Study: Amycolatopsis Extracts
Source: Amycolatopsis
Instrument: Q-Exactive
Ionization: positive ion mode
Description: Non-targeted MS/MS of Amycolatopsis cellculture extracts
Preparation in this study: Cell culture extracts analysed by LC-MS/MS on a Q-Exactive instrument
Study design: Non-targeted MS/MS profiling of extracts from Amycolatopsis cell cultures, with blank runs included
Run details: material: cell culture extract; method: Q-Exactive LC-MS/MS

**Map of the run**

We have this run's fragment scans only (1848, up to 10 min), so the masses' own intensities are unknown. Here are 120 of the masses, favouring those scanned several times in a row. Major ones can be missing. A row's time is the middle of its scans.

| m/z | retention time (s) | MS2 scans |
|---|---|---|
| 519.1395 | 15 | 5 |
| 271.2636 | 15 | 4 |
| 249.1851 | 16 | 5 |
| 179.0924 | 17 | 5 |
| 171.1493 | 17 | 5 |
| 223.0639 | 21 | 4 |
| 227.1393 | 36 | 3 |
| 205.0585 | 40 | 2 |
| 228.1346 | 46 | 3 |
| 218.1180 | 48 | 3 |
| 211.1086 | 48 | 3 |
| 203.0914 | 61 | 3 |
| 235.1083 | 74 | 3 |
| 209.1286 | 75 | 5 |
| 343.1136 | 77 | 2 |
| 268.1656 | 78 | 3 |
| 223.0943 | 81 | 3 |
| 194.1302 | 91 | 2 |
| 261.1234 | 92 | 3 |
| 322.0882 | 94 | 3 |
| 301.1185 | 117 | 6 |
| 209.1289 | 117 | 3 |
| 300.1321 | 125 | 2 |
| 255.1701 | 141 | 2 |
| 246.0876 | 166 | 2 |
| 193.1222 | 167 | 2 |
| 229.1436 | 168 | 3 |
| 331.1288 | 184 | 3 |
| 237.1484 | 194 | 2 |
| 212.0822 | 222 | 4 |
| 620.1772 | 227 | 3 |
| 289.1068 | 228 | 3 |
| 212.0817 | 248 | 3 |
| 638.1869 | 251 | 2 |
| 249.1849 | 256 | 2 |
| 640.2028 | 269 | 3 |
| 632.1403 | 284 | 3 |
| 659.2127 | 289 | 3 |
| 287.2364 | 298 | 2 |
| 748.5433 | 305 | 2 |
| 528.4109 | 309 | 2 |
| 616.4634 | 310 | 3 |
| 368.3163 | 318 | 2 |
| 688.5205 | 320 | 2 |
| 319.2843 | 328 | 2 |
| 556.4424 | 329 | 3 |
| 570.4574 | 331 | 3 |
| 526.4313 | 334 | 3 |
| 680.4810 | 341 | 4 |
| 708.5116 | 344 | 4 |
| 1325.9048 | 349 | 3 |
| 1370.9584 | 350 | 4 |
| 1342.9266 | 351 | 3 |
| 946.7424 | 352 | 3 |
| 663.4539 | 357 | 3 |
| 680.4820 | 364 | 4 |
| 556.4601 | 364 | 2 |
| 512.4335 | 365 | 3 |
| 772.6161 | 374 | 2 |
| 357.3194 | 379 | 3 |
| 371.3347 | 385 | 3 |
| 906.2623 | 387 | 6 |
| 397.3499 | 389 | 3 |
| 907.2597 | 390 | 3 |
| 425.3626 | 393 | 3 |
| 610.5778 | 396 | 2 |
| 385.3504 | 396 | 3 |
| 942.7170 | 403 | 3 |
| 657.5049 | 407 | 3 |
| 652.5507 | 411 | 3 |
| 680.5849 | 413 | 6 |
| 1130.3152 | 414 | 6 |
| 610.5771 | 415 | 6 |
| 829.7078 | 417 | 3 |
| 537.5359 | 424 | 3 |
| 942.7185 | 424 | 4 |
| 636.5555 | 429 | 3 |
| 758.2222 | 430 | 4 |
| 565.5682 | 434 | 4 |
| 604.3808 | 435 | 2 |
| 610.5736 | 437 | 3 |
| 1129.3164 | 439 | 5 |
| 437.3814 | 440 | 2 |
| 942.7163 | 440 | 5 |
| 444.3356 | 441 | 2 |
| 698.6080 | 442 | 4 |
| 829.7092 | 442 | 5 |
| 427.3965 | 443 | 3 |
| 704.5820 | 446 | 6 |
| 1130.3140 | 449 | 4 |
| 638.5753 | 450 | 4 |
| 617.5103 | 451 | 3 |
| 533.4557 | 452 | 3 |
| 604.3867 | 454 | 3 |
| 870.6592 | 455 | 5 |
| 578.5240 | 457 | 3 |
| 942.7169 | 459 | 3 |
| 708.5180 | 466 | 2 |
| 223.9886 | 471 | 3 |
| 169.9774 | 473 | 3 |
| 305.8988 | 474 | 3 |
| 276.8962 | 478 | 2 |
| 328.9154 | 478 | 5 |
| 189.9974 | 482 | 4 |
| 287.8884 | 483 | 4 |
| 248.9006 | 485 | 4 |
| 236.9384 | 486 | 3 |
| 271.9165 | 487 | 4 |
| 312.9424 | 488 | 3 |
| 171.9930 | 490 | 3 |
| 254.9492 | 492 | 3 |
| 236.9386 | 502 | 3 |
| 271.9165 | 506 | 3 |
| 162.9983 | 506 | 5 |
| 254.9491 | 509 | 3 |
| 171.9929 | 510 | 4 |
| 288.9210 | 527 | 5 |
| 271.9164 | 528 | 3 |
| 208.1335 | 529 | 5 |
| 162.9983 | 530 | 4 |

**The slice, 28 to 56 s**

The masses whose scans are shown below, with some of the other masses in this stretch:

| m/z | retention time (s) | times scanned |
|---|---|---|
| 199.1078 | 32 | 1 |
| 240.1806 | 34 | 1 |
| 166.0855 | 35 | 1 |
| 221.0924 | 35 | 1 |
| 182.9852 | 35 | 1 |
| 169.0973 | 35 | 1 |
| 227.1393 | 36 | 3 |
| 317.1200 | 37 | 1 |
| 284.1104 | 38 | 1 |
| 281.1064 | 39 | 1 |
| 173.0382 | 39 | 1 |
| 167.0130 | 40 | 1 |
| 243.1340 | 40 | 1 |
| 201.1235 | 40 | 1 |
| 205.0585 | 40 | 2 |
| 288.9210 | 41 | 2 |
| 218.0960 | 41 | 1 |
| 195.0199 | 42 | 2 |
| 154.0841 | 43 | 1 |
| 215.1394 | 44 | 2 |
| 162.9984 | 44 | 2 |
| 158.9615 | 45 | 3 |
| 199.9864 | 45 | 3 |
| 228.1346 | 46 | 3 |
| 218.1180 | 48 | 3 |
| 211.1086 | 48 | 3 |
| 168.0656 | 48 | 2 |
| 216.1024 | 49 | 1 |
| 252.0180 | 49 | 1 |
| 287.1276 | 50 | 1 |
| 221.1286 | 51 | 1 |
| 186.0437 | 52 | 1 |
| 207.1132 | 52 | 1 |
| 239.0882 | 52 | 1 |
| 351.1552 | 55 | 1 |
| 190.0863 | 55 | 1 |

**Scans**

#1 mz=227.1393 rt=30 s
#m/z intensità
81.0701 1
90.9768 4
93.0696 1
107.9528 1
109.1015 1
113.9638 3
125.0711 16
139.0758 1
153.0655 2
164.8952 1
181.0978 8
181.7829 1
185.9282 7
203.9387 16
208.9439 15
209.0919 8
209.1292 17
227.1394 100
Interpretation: Likely formula C11H18N2O3 ([M+H]+, ion C11H19N2O3+).

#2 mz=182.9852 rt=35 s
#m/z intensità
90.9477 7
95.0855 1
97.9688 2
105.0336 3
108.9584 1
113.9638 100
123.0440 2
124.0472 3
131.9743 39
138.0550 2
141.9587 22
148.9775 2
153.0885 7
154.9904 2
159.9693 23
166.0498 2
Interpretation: Reads as inorganic or metal-containing ion.

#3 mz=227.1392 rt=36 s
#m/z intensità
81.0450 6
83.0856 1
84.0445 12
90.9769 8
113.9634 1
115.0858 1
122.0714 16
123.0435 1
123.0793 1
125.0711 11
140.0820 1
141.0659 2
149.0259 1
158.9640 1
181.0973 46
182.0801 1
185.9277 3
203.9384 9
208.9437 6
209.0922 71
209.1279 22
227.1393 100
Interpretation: Best ion formula, uncertain: C11H19N2O3+. A better scan would help confirm this.

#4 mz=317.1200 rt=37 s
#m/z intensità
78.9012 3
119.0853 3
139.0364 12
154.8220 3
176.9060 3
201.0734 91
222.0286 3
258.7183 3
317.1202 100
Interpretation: Best ion formula, uncertain: C12H22NaO8+.
Peak assignments:
139.0364 C5H8NaO3+ loss of C7H14O5
201.0734 C7H14NaO5+ loss of C5H8O3
317.1202 C12H22NaO8+ (precursor)

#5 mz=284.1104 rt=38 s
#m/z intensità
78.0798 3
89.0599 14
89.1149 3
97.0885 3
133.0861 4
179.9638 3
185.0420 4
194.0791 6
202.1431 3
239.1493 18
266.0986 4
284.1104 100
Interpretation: Best ion formula, uncertain: C11H19NNaO6+. A better scan would help confirm this.
Peak assignments:
89.0599 C4H9O2+ loss of C7H10NNaO4
133.0861 C6H13O3+ loss of C5H6NNaO3
185.0420 C6H10NaO5+ loss of C5H9NO
194.0791 C8H13NNaO3+ loss of C3H6O3
266.0986 C11H17NNaO5+ loss of H2O
284.1104 C11H19NNaO6+ (precursor)

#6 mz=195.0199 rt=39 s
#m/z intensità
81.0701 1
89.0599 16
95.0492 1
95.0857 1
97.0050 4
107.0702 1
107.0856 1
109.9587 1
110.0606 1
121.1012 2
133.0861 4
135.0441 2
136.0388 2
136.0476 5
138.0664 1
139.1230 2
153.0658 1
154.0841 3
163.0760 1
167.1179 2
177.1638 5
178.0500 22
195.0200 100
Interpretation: The ion is C6H8N2NaO2S+. This ion alone may not settle the call.

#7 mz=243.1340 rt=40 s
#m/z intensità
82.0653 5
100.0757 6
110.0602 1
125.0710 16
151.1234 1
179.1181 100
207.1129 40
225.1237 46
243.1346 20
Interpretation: Likely formula C11H18N2O4 ([M+H]+, ion C11H19N2O4+).
Peak assignments:
82.0653 C5H8N+ loss of C6H11NO4
100.0757 C5H10NO+ loss of C6H9NO3
125.0710 C6H9N2O+ loss of C5H10O3
179.1181 C10H15N2O+ loss of CH2O2 + H2O
207.1129 C11H15N2O2+ loss of 2 H2O
225.1237 C11H17N2O3+ loss of H2O
243.1346 C11H19N2O4+ (precursor)

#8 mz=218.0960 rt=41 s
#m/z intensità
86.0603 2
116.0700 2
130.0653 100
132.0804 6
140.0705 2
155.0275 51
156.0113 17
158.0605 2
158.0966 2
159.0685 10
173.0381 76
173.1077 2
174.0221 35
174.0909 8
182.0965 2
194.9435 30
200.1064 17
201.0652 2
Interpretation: Mass differences fit C2H7N to 173.0381. Low-mass fragments fit 130.0653 C9H8N+. Often a marker: 130.0653 (indole methylene); isomers are possible.

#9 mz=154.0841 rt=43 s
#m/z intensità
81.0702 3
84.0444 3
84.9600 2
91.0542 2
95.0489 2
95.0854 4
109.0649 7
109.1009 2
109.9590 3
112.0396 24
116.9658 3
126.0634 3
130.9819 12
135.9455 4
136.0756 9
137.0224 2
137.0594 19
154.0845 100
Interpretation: Low-mass fragments fit 84.0444 C4H6NO+.

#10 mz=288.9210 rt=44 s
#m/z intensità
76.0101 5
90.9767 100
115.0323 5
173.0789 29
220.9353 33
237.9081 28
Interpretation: Reads as inorganic or metal-containing ion.

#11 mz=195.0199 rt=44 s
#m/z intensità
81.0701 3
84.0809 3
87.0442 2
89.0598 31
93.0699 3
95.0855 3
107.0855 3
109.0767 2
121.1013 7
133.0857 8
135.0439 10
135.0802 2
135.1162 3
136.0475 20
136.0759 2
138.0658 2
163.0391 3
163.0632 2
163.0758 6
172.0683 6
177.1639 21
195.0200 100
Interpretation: The ion is C6H8N2NaO2S+. This ion alone may not settle the call.

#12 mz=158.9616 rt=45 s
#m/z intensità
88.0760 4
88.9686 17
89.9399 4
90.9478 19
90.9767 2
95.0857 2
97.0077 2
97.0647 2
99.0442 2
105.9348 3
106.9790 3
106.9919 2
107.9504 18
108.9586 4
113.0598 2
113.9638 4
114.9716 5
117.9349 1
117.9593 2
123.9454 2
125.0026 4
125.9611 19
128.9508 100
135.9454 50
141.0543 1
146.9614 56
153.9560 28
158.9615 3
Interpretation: Reads as salt cluster ion.

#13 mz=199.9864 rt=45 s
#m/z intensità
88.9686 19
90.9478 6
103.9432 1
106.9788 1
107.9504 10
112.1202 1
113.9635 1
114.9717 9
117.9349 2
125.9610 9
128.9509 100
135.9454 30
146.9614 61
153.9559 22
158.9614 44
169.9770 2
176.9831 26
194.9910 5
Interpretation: Reads as inorganic or metal-containing ion.

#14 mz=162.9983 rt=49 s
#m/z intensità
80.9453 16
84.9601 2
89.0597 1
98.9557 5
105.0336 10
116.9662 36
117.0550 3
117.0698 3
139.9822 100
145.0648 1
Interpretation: Reads as inorganic or metal-containing ion.

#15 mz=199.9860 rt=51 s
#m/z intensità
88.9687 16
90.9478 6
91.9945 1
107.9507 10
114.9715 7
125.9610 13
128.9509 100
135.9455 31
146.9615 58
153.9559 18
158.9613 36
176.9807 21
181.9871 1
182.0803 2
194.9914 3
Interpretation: Reads as inorganic or metal-containing ion.

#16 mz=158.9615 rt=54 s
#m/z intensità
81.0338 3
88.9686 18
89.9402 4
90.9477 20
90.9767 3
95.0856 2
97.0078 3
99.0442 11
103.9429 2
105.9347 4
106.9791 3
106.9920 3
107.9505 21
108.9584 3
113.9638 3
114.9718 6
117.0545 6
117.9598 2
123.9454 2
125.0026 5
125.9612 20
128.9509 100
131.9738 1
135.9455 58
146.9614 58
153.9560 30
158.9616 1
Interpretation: Reads as salt cluster ion.

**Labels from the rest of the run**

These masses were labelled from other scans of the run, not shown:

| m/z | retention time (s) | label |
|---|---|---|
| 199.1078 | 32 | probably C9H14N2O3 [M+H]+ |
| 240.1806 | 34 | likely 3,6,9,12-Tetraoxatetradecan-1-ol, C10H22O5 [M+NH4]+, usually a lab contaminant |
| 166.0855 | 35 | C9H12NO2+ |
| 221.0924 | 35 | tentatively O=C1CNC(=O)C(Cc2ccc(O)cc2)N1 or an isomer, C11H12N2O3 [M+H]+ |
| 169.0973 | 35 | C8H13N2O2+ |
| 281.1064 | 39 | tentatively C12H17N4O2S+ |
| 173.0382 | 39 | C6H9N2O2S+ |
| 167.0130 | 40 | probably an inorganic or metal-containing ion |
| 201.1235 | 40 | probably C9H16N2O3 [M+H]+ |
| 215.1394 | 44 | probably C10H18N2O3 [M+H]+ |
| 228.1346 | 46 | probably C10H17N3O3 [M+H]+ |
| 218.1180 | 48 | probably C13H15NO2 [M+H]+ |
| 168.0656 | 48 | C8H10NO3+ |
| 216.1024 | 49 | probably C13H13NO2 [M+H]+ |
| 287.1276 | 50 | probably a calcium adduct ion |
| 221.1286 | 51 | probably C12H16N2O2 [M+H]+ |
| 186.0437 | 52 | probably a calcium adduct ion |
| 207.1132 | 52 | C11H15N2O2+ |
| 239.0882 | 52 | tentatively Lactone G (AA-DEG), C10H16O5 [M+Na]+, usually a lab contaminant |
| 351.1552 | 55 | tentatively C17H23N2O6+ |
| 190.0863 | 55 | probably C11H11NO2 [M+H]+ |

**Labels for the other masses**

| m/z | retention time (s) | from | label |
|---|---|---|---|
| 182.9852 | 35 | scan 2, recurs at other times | probably an inorganic or metal-containing ion (perhaps background, or a peak's tail) |
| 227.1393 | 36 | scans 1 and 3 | probably C11H18N2O3 [M+H]+ |
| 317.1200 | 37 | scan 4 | tentatively C12H22NaO8+ |
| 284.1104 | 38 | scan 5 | tentatively C11H19NNaO6+ |
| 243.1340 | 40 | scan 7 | probably C11H18N2O4 [M+H]+ |
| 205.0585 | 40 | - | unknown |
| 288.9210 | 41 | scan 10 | probably an inorganic or metal-containing ion |
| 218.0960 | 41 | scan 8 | unknown |
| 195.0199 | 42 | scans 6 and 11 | probably C6H8N2NaO2S+ |
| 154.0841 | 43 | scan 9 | unknown |
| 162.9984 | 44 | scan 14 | probably an inorganic or metal-containing ion |
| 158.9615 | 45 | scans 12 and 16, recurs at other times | probably a salt cluster ion (perhaps background, or a peak's tail) |
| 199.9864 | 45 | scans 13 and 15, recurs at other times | probably an inorganic or metal-containing ion (perhaps background, or a peak's tail) |
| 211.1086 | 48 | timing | probably [M+H-NH3]+ of the molecule that gives 228.1346 (C10H17N3O3) |
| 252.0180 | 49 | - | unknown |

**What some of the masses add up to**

- At 46 s, 2 masses probably come from one molecule, C10H17N3O3: 228.1346 [M+H]+ and 211.1086 [M+H-NH3]+.